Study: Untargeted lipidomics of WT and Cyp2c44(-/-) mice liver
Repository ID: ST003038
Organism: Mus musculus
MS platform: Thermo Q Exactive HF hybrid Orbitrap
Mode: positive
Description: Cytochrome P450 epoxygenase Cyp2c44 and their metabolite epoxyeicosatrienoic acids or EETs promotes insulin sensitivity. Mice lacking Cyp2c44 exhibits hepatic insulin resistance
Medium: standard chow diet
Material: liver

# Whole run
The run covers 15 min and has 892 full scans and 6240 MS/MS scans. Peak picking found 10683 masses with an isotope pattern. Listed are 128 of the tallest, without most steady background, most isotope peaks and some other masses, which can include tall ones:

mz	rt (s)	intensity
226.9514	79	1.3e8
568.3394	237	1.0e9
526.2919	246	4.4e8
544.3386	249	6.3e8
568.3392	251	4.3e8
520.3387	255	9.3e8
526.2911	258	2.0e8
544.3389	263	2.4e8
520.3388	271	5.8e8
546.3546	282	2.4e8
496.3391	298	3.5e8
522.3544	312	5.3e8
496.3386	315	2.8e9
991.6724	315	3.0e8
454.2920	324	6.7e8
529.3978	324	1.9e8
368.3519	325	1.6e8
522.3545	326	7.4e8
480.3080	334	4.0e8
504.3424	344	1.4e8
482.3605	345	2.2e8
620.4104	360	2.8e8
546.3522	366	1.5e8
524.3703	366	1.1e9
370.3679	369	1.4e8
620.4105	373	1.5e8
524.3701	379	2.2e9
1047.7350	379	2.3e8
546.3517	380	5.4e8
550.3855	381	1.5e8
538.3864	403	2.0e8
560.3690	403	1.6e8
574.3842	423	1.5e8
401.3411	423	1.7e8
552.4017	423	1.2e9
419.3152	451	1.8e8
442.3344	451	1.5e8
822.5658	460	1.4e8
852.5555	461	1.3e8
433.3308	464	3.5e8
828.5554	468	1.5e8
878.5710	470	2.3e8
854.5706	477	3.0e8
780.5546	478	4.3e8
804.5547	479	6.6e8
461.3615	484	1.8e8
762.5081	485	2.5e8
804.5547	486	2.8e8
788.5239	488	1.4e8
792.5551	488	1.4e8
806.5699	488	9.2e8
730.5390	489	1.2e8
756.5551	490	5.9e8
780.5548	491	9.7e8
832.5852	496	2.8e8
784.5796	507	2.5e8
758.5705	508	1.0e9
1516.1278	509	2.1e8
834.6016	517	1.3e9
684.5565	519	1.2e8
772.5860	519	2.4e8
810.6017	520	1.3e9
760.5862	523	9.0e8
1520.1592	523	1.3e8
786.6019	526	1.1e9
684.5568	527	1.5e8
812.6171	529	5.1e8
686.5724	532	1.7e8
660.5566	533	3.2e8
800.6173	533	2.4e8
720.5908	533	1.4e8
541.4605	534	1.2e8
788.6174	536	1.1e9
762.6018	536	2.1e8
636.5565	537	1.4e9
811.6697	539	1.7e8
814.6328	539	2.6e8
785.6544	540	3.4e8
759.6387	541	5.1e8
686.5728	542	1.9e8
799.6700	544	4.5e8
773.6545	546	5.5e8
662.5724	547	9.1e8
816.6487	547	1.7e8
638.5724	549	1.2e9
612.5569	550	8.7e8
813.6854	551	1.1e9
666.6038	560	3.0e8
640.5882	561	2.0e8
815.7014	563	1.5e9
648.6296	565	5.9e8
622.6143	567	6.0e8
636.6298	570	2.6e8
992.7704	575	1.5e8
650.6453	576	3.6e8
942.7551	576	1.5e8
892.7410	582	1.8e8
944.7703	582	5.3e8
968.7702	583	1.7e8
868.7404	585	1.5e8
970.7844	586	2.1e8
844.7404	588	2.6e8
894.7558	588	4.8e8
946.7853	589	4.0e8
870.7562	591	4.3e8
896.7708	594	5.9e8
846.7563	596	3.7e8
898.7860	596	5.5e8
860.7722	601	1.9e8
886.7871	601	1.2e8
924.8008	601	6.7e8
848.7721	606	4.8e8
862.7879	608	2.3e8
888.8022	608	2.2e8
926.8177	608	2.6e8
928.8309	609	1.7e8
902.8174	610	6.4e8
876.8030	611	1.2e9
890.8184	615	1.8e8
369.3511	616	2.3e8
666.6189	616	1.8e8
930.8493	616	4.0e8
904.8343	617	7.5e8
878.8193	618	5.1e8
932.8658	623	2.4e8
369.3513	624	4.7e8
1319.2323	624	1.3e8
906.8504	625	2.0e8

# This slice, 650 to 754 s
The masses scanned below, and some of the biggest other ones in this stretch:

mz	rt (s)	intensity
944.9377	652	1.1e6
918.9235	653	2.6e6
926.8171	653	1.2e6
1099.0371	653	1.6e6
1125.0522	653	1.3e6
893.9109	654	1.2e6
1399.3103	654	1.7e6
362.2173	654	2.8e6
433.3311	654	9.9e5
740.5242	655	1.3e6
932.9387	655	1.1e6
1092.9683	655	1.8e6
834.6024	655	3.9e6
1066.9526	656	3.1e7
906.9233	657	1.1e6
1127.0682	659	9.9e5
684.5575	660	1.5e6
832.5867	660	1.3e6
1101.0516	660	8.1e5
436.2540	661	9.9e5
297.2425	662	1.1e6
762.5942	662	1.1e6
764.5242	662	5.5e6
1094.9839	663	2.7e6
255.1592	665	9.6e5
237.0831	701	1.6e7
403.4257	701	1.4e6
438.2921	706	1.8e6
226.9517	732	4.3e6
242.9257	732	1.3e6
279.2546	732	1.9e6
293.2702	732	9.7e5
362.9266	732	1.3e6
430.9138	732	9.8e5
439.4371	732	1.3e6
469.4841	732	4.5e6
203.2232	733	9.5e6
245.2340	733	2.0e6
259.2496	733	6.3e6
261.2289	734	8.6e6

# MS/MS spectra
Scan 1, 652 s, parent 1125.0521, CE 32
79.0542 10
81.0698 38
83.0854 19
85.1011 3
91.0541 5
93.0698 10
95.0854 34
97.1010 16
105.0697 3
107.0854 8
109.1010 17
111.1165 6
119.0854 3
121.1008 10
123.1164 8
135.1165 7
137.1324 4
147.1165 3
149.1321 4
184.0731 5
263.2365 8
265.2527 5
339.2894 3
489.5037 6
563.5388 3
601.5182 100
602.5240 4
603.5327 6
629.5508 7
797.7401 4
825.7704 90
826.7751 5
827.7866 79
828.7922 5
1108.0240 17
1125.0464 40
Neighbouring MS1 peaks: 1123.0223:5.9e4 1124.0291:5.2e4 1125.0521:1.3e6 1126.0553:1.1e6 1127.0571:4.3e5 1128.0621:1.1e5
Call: Tentative composition C73H138NO6+.
Peak formulas, by exact mass:
- 1125.0464 precursor
- 1108.0240 C73H135O6+ (loss of NH3)
- 827.7866 C55H103O4+
- 825.7704 C55H101O4+
- 629.5508 C41H73O4+
- 489.5037 C34H65O+
- 265.2527 C18H33O+
- 263.2365 C18H31O+
- 149.1321 C11H17+
- 135.1165 C10H15+
- 111.1165 C8H15+
- 109.1010 C8H13+
- 107.0854 C8H11+
- 97.1010 C7H13+
- 95.0854 C7H11+
- 93.0698 C7H9+
- 91.0541 C7H7+
- 83.0854 C6H11+
- 81.0698 C6H9+
- 79.0542 C6H7+

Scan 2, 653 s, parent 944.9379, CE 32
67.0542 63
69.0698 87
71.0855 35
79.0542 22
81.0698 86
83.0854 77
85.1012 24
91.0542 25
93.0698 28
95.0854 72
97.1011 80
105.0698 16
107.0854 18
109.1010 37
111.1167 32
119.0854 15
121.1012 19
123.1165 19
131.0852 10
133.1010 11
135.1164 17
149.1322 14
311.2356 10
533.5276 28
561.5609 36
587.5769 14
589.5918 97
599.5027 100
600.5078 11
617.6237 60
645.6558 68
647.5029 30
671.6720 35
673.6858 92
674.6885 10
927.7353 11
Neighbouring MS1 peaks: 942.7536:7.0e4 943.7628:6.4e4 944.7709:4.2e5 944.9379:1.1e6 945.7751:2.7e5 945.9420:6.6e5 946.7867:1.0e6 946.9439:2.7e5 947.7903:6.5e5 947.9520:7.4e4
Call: Fragments with one fitting formula: 149.1322 C11H17+, 135.1164 C10H15+, 133.1010 C10H13+, 131.0852 C10H11+, 119.0854 C9H11+, 111.1167 C8H15+, 109.1010 C8H13+, 107.0854 C8H11+, 105.0698 C8H9+, 97.1011 C7H13+, 95.0854 C7H11+, 93.0698 C7H9+, 91.0542 C7H7+, 85.1012 C6H13+, 83.0854 C6H11+, 81.0698 C6H9+, 79.0542 C6H7+, 71.0855 C5H11+, 69.0698 C5H9+, 67.0542 C5H7+. Commonly read as 91.0542 (benzyl or tropylium), though other structures fit. No formula scored well. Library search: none.

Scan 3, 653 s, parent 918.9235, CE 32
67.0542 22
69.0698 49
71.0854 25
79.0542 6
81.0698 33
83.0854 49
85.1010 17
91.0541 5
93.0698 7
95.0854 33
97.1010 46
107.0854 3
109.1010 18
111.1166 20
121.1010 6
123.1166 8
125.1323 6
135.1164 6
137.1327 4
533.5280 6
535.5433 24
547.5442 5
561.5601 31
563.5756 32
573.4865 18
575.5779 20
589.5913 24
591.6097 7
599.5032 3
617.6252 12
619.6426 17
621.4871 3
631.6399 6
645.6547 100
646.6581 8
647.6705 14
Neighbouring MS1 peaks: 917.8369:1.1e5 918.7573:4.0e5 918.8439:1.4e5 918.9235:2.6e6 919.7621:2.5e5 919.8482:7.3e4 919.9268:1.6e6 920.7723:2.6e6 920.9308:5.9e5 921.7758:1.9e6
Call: Fragments with one fitting formula: 135.1164 C10H15+, 125.1323 C9H17+, 111.1166 C8H15+, 109.1010 C8H13+, 97.1010 C7H13+, 95.0854 C7H11+, 93.0698 C7H9+, 85.1010 C6H13+, 83.0854 C6H11+, 81.0698 C6H9+, 79.0542 C6H7+, 71.0854 C5H11+, 69.0698 C5H9+, 67.0542 C5H7+. No formula scored well. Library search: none.

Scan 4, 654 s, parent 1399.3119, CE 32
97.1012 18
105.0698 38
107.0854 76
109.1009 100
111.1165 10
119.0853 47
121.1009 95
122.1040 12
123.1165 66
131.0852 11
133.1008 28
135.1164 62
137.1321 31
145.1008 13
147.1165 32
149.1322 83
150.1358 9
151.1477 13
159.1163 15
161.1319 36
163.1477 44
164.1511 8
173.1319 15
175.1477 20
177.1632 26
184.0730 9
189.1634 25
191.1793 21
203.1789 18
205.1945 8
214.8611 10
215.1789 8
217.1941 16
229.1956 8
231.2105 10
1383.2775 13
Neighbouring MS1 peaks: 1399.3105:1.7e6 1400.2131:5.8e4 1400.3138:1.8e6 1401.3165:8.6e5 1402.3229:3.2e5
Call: Fragments with one fitting formula: 173.1319 C13H17+, 163.1477 C12H19+, 161.1319 C12H17+, 159.1163 C12H15+, 151.1477 C11H19+, 149.1322 C11H17+, 147.1165 C11H15+, 145.1008 C11H13+, 137.1321 C10H17+, 135.1164 C10H15+, 133.1008 C10H13+, 131.0852 C10H11+, 119.0853 C9H11+, 111.1165 C8H15+, 109.1009 C8H13+, 107.0854 C8H11+, 105.0698 C8H9+, 97.1012 C7H13+. No formula scored well. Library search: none.

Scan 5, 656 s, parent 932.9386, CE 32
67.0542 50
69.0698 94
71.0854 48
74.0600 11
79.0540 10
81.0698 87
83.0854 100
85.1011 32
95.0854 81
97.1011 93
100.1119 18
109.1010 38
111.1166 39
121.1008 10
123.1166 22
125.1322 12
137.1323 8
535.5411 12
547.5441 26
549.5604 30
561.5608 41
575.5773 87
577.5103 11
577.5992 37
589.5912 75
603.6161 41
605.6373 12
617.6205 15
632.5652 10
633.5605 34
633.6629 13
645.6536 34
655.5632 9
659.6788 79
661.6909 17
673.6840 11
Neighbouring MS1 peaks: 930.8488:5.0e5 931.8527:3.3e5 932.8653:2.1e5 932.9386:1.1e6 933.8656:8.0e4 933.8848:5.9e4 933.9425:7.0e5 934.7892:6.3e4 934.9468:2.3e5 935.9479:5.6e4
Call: Fragments with one fitting formula: 137.1323 C10H17+, 125.1322 C9H17+, 111.1166 C8H15+, 109.1010 C8H13+, 100.1119 C6H14N+, 97.1011 C7H13+, 95.0854 C7H11+, 85.1011 C6H13+, 83.0854 C6H11+, 81.0698 C6H9+, 79.0540 C6H7+, 74.0600 C3H8NO+, 71.0854 C5H11+, 69.0698 C5H9+, 67.0542 C5H7+. No formula scored well. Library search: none.

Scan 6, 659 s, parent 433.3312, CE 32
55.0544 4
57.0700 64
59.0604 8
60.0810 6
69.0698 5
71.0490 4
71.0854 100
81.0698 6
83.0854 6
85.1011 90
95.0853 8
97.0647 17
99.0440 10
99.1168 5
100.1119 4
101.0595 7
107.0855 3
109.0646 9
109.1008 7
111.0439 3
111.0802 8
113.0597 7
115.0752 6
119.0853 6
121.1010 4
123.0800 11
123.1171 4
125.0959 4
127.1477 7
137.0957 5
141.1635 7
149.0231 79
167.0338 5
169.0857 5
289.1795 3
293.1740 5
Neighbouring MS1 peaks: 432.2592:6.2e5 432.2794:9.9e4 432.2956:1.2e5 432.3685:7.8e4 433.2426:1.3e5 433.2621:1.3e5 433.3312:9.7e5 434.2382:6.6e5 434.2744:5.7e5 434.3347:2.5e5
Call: Tentatively CCCCCCCCCCOC(=O)c1ccccc1C(=O)OCCC(C)CC(C)(C)C or a related isomer (C27H44O4, [M+H]+). Likely class: Benzene and substituted derivatives.
Peak formulas, by exact mass:
- 293.1740 C17H25O4+
- 169.0857 C9H13O3+
- 167.0338 C8H7O4+
- 149.0231 C8H5O3+
- 141.1635 C10H21+
- 137.0957 C9H13O+
- 127.1477 C9H19+
- 125.0959 C8H13O+
- 119.0853 C9H11+
- 115.0752 C6H11O2+
- 113.0597 C6H9O2+
- 111.0802 C7H11O+
- 109.1008 C8H13+
- 109.0646 C7H9O+
- 101.0595 C5H9O2+
- 99.1168 C7H15+
- 99.0440 C5H7O2+
- 97.0647 C6H9O+
- 95.0853 C7H11+
- 85.1011 C6H13+
- 83.0854 C6H11+
- 81.0698 C6H9+
- 71.0854 C5H11+
- 69.0698 C5H9+
- 57.0700 C4H9+

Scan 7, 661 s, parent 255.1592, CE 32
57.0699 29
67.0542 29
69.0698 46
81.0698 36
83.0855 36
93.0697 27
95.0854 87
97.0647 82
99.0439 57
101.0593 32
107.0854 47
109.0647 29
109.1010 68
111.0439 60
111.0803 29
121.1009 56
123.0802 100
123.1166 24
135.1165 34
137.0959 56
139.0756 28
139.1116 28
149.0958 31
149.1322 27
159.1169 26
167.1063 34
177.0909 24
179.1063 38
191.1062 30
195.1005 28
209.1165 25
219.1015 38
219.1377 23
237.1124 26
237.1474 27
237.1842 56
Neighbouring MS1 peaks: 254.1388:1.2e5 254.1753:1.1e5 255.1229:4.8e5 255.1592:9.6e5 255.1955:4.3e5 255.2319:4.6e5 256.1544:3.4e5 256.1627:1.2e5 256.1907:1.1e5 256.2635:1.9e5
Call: Likely formula C14H22O4 ([M+H]+, ion C14H23O4+). The spectrum may be mixed.
Peak formulas, by exact mass:
- 237.1474 C14H21O3+ (loss of H2O)
- 219.1377 C14H19O2+ (loss of 2 H2O)
- 209.1165 C12H17O3+ (loss of C2H6O)
- 195.1005 C11H15O3+ (loss of C3H8O)
- 191.1062 C12H15O2+
- 179.1063 C11H15O2+ (loss of C3H8O2)
- 177.0909 C11H13O2+
- 167.1063 C10H15O2+ (loss of C4H8O2)
- 159.1169 C12H15+
- 149.1322 C11H17+
- 149.0958 C10H13O+
- 139.1116 C9H15O+
- 139.0756 C8H11O2+
- 137.0959 C9H13O+
- 135.1165 C10H15+
- 111.0803 C7H11O+
- 111.0439 C6H7O2+
- 109.1010 C8H13+
- 109.0647 C7H9O+
- 107.0854 C8H11+
- 101.0593 C5H9O2+
- 99.0439 C5H7O2+
- 97.0647 C6H9O+
- 95.0854 C7H11+
- 93.0697 C7H9+
- 83.0855 C6H11+
- 81.0698 C6H9+
- 69.0698 C5H9+
- 67.0542 C5H7+
- 57.0699 C4H9+

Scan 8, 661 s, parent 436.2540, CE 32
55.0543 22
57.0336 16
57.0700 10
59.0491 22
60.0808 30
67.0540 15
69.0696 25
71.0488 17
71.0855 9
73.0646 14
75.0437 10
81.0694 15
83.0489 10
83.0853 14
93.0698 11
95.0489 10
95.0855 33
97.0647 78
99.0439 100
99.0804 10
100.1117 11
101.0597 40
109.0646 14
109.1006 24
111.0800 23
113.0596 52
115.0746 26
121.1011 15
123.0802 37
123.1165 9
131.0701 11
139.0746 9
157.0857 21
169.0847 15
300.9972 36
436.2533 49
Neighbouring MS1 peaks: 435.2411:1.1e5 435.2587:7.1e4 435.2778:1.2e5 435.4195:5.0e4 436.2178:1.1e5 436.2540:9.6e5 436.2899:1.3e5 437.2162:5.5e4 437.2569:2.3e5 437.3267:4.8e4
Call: Tentative composition C20H38NO9+.
Peak formulas, by exact mass:
- 436.2533 precursor
- 169.0847 C9H13O3+
- 157.0857 C8H13O3+
- 139.0746 C8H11O2+
- 131.0701 C6H11O3+
- 115.0746 C6H11O2+
- 113.0596 C6H9O2+
- 111.0800 C7H11O+
- 109.1006 C8H13+
- 109.0646 C7H9O+
- 101.0597 C5H9O2+
- 99.0804 C6H11O+
- 99.0439 C5H7O2+
- 97.0647 C6H9O+
- 95.0855 C7H11+
- 95.0489 C6H7O+
- 93.0698 C7H9+
- 83.0853 C6H11+
- 83.0489 C5H7O+
- 81.0694 C6H9+
- 75.0437 C3H7O2+
- 73.0646 C4H9O+
- 71.0855 C5H11+
- 71.0488 C4H7O+
- 69.0696 C5H9+
- 67.0540 C5H7+
- 59.0491 C3H7O+
- 57.0700 C4H9+
- 57.0336 C3H5O+
- 55.0543 C4H7+

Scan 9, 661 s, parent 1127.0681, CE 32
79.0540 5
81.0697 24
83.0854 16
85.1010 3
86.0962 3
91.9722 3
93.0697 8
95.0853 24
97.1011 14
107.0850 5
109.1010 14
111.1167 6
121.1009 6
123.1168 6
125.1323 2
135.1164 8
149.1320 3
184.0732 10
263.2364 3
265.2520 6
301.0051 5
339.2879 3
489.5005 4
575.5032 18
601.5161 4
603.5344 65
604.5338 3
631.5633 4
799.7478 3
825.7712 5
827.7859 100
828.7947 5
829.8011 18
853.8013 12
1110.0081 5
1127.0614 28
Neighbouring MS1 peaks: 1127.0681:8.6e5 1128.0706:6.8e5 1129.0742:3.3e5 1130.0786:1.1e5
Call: Tentative composition C73H140NO6+.
Peak formulas, by exact mass:
- 1127.0614 precursor
- 853.8013 C57H105O4+
- 829.8011 C55H105O4+
- 828.7947 C51H106NO6+
- 827.7859 C55H103O4+
- 825.7712 C55H101O4+
- 631.5633 C41H75O4+
- 489.5005 C34H65O+
- 265.2520 C18H33O+
- 135.1164 C10H15+
- 111.1167 C8H15+
- 109.1010 C8H13+
- 107.0850 C8H11+
- 97.1011 C7H13+
- 95.0853 C7H11+
- 93.0697 C7H9+
- 83.0854 C6H11+
- 81.0697 C6H9+
- 79.0540 C6H7+

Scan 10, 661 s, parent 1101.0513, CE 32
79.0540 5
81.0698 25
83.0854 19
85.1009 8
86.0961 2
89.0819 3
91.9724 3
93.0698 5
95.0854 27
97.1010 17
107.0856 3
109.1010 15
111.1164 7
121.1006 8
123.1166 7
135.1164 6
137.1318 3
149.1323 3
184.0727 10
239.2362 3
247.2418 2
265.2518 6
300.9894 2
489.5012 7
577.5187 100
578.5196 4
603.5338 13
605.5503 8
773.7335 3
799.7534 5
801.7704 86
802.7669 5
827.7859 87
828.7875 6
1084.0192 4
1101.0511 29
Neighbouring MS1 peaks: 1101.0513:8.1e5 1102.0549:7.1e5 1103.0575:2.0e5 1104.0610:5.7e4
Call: Ion formula C71H138NO6+; adduct and structure open. Likely class: Glycerolipids.
Peak formulas, by exact mass:
- 1101.0511 precursor
- 1084.0192 C71H135O6+ (loss of NH3)
- 827.7859 C55H103O4+
- 802.7669 C52H100NO4+
- 801.7704 C53H101O4+
- 799.7534 C53H99O4+
- 489.5012 C34H65O+
- 265.2518 C18H33O+
- 135.1164 C10H15+
- 111.1164 C8H15+
- 109.1010 C8H13+
- 97.1010 C7H13+
- 95.0854 C7H11+
- 93.0698 C7H9+
- 85.1009 C6H13+
- 83.0854 C6H11+
- 81.0698 C6H9+
- 79.0540 C6H7+

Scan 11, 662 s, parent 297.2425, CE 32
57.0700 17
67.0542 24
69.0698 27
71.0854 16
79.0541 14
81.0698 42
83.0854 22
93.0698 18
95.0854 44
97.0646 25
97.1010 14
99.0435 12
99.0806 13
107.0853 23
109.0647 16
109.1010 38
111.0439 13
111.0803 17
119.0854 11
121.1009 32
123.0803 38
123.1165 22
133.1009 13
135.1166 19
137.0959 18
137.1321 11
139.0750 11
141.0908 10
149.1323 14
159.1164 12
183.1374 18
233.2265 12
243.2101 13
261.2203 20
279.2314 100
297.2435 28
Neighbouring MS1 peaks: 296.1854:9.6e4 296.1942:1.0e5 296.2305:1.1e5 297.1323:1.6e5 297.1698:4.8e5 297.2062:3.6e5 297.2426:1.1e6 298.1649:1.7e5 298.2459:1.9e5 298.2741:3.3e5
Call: Ion formula C18H33O3+; adduct and structure open.
Peak formulas, by exact mass:
- 297.2435 precursor
- 279.2314 C18H31O2+ (loss of H2O)
- 261.2203 C18H29O+ (loss of 2 H2O)
- 243.2101 C18H27+ (loss of 3 H2O)
- 233.2265 C17H29+ (loss of CH2O2 + H2O)
- 183.1374 C11H19O2+
- 159.1164 C12H15+
- 149.1323 C11H17+
- 141.0908 C8H13O2+
- 139.0750 C8H11O2+
- 137.1321 C10H17+
- 137.0959 C9H13O+
- 135.1166 C10H15+
- 133.1009 C10H13+
- 119.0854 C9H11+
- 111.0803 C7H11O+
- 111.0439 C6H7O2+
- 109.1010 C8H13+
- 109.0647 C7H9O+
- 107.0853 C8H11+
- 99.0806 C6H11O+
- 99.0435 C5H7O2+
- 97.1010 C7H13+
- 97.0646 C6H9O+
- 95.0854 C7H11+
- 93.0698 C7H9+
- 83.0854 C6H11+
- 81.0698 C6H9+
- 79.0541 C6H7+
- 71.0854 C5H11+
- 69.0698 C5H9+
- 67.0542 C5H7+
- 57.0700 C4H9+

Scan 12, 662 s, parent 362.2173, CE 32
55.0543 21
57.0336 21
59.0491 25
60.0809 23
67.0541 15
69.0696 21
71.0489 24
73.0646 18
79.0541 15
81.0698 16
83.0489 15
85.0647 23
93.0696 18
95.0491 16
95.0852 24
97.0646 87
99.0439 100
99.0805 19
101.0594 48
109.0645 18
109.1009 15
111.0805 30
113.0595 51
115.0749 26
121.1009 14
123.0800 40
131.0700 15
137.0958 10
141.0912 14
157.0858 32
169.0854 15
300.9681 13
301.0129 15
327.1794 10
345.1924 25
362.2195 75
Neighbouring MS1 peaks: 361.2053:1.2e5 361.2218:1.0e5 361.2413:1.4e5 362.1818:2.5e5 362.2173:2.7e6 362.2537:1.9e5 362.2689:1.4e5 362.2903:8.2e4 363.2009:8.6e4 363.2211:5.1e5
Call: Losses from the precursor: H2O + NH3 to 327.1794. Tentative formulas, best first: C17H32NO7+, score 0.89. Under C17H32NO7+: assigned ions: 327.1794 C17H27O6+, 169.0854 C9H13O3+, 157.0858 C8H13O3+, 141.0912 C8H13O2+, 137.0958 C9H13O+, 131.0700 C6H11O3+, 115.0749 C6H11O2+, 113.0595 C6H9O2+, 111.0805 C7H11O+, 109.1009 C8H13+, 109.0645 C7H9O+, 101.0594 C5H9O2+, 99.0805 C6H11O+, 99.0439 C5H7O2+, 97.0646 C6H9O+, 95.0852 C7H11+, 95.0491 C6H7O+, 93.0696 C7H9+, 85.0647 C5H9O+, 83.0489 C5H7O+, 81.0698 C6H9+, 79.0541 C6H7+, 73.0646 C4H9O+, 71.0489 C4H7O+, 69.0696 C5H9+, 67.0541 C5H7+, 59.0491 C3H7O+, 57.0336 C3H5O+, 55.0543 C4H7+. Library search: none.

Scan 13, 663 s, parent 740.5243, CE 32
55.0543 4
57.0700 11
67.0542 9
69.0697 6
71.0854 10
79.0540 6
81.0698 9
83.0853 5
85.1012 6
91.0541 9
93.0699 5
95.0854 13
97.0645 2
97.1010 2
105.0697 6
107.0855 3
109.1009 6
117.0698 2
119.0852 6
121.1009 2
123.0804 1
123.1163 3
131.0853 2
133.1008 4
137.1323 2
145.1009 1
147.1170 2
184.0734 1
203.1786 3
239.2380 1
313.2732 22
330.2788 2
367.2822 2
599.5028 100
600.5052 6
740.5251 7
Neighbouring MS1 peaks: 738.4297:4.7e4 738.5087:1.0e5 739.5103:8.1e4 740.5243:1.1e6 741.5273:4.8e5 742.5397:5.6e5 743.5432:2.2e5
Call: [M+H]+ of PE 36:4, C41H74NO8P (rule-based lipid annotation). Only the total of carbons and double bonds is known.
Peak formulas, by exact mass:
- 740.5251 precursor
- 599.5028 C39H67O4+
- 313.2732 C19H37O3+
- 133.1008 C10H13+
- 119.0852 C9H11+
- 109.1009 C8H13+
- 105.0697 C8H9+
- 95.0854 C7H11+
- 93.0699 C7H9+
- 91.0541 C7H7+
- 85.1012 C6H13+
- 83.0853 C6H11+
- 81.0698 C6H9+
- 79.0540 C6H7+
- 71.0854 C5H11+
- 69.0697 C5H9+
- 67.0542 C5H7+
- 57.0700 C4H9+
- 55.0543 C4H7+

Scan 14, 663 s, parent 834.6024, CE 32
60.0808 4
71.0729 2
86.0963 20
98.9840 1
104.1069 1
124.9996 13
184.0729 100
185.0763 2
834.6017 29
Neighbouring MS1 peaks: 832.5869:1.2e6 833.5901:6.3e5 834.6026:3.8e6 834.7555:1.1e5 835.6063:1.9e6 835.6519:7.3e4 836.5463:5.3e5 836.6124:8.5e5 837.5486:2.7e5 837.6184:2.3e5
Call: PC 40:6, C48H84NO8P, [M+H]+; phosphatidylcholine by its class-specific fragments.
Peak formulas, by exact mass:
- 834.6017 precursor
- 184.0729 C5H15NO4P+
- 124.9996 C2H6O4P+
- 86.0963 C5H12N+
- 60.0808 C3H10N+

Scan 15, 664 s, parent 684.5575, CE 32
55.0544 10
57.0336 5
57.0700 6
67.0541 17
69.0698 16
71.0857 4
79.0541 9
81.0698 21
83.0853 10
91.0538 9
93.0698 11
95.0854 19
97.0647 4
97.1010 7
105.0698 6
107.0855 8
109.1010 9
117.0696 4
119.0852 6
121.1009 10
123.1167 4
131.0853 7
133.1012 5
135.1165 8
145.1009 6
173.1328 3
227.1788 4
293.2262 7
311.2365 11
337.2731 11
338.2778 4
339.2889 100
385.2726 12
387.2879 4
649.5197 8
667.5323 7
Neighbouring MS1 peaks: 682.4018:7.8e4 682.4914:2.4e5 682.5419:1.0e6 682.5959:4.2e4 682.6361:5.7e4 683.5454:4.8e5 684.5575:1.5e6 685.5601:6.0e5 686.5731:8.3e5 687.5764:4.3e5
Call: Tentative composition C43H74NO5+.
Peak formulas, by exact mass:
- 667.5323 C43H71O5+ (loss of NH3)
- 649.5197 C43H69O4+ (loss of H2O + NH3)
- 385.2726 C25H37O3+
- 339.2889 C21H39O3+
- 337.2731 C21H37O3+
- 311.2365 C22H31O+
- 293.2262 C22H29+
- 227.1788 C17H23+
- 145.1009 C11H13+
- 135.1165 C10H15+
- 133.1012 C10H13+
- 131.0853 C10H11+
- 119.0852 C9H11+
- 117.0696 C9H9+
- 109.1010 C8H13+
- 107.0855 C8H11+
- 105.0698 C8H9+
- 97.1010 C7H13+
- 97.0647 C6H9O+
- 95.0854 C7H11+
- 93.0698 C7H9+
- 91.0538 C7H7+
- 83.0853 C6H11+
- 81.0698 C6H9+
- 79.0541 C6H7+
- 69.0698 C5H9+
- 67.0541 C5H7+
- 57.0700 C4H9+
- 57.0336 C3H5O+
- 55.0544 C4H7+

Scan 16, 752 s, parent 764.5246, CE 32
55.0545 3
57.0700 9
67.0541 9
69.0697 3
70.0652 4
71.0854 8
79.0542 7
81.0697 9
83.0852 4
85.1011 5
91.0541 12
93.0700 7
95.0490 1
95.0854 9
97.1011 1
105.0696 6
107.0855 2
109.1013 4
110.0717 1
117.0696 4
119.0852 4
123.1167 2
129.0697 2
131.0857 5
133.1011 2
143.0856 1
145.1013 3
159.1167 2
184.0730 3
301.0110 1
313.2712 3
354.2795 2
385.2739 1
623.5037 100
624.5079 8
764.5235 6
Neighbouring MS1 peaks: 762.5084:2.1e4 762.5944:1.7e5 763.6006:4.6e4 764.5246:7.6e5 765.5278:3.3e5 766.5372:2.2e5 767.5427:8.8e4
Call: Level 3: PE 38:6 | C43H74NO8P | [M+H]+.
Peak formulas, by exact mass:
- 764.5235 precursor
- 623.5037 C41H67O4+
- 131.0857 C10H11+
- 119.0852 C9H11+
- 117.0696 C9H9+
- 109.1013 C8H13+
- 105.0696 C8H9+
- 95.0854 C7H11+
- 93.0700 C7H9+
- 91.0541 C7H7+
- 85.1011 C6H13+
- 81.0697 C6H9+
- 79.0542 C6H7+
- 71.0854 C5H11+
- 67.0541 C5H7+
- 57.0700 C4H9+

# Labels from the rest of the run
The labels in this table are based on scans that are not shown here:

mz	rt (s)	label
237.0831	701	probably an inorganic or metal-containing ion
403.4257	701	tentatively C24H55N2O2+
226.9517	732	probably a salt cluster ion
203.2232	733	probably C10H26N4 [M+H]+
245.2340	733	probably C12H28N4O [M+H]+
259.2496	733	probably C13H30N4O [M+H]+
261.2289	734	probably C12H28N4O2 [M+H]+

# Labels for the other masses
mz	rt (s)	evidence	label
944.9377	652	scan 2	unlabelled
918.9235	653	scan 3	unlabelled
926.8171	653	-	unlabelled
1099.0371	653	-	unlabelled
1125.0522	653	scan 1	tentatively C73H138NO6+
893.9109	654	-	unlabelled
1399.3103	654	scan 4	unlabelled
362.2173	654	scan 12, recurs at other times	unlabelled (perhaps background, or a peak's tail)
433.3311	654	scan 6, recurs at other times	tentatively CCCCCCCCCCOC(=O)c1ccccc1C(=O)OCCC(C)CC(C)(C)C or an isomer, C27H44O4 [M+H]+, usually a lab contaminant (perhaps background, or a peak's tail)
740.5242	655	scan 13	PE 36:4, C41H74NO8P [M+H]+
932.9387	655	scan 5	unlabelled
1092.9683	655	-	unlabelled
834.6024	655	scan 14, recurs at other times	PC 40:6, C48H84NO8P [M+H]+ (perhaps background, or a peak's tail)
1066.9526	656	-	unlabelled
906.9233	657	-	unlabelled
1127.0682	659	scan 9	tentatively C73H140NO6+
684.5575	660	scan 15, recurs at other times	tentatively C43H74NO5+ (perhaps background, or a peak's tail)
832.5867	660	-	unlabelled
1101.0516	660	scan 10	C71H138NO6+
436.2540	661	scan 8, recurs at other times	tentatively C20H38NO9+ (perhaps background, or a peak's tail)
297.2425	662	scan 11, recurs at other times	C18H33O3+ (perhaps background, or a peak's tail)
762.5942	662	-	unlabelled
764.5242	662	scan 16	PE 38:6, C43H74NO8P [M+H]+
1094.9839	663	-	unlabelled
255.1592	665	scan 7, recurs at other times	probably C14H22O4 [M+H]+ (the spectrum may be mixed) (perhaps background, or a peak's tail)
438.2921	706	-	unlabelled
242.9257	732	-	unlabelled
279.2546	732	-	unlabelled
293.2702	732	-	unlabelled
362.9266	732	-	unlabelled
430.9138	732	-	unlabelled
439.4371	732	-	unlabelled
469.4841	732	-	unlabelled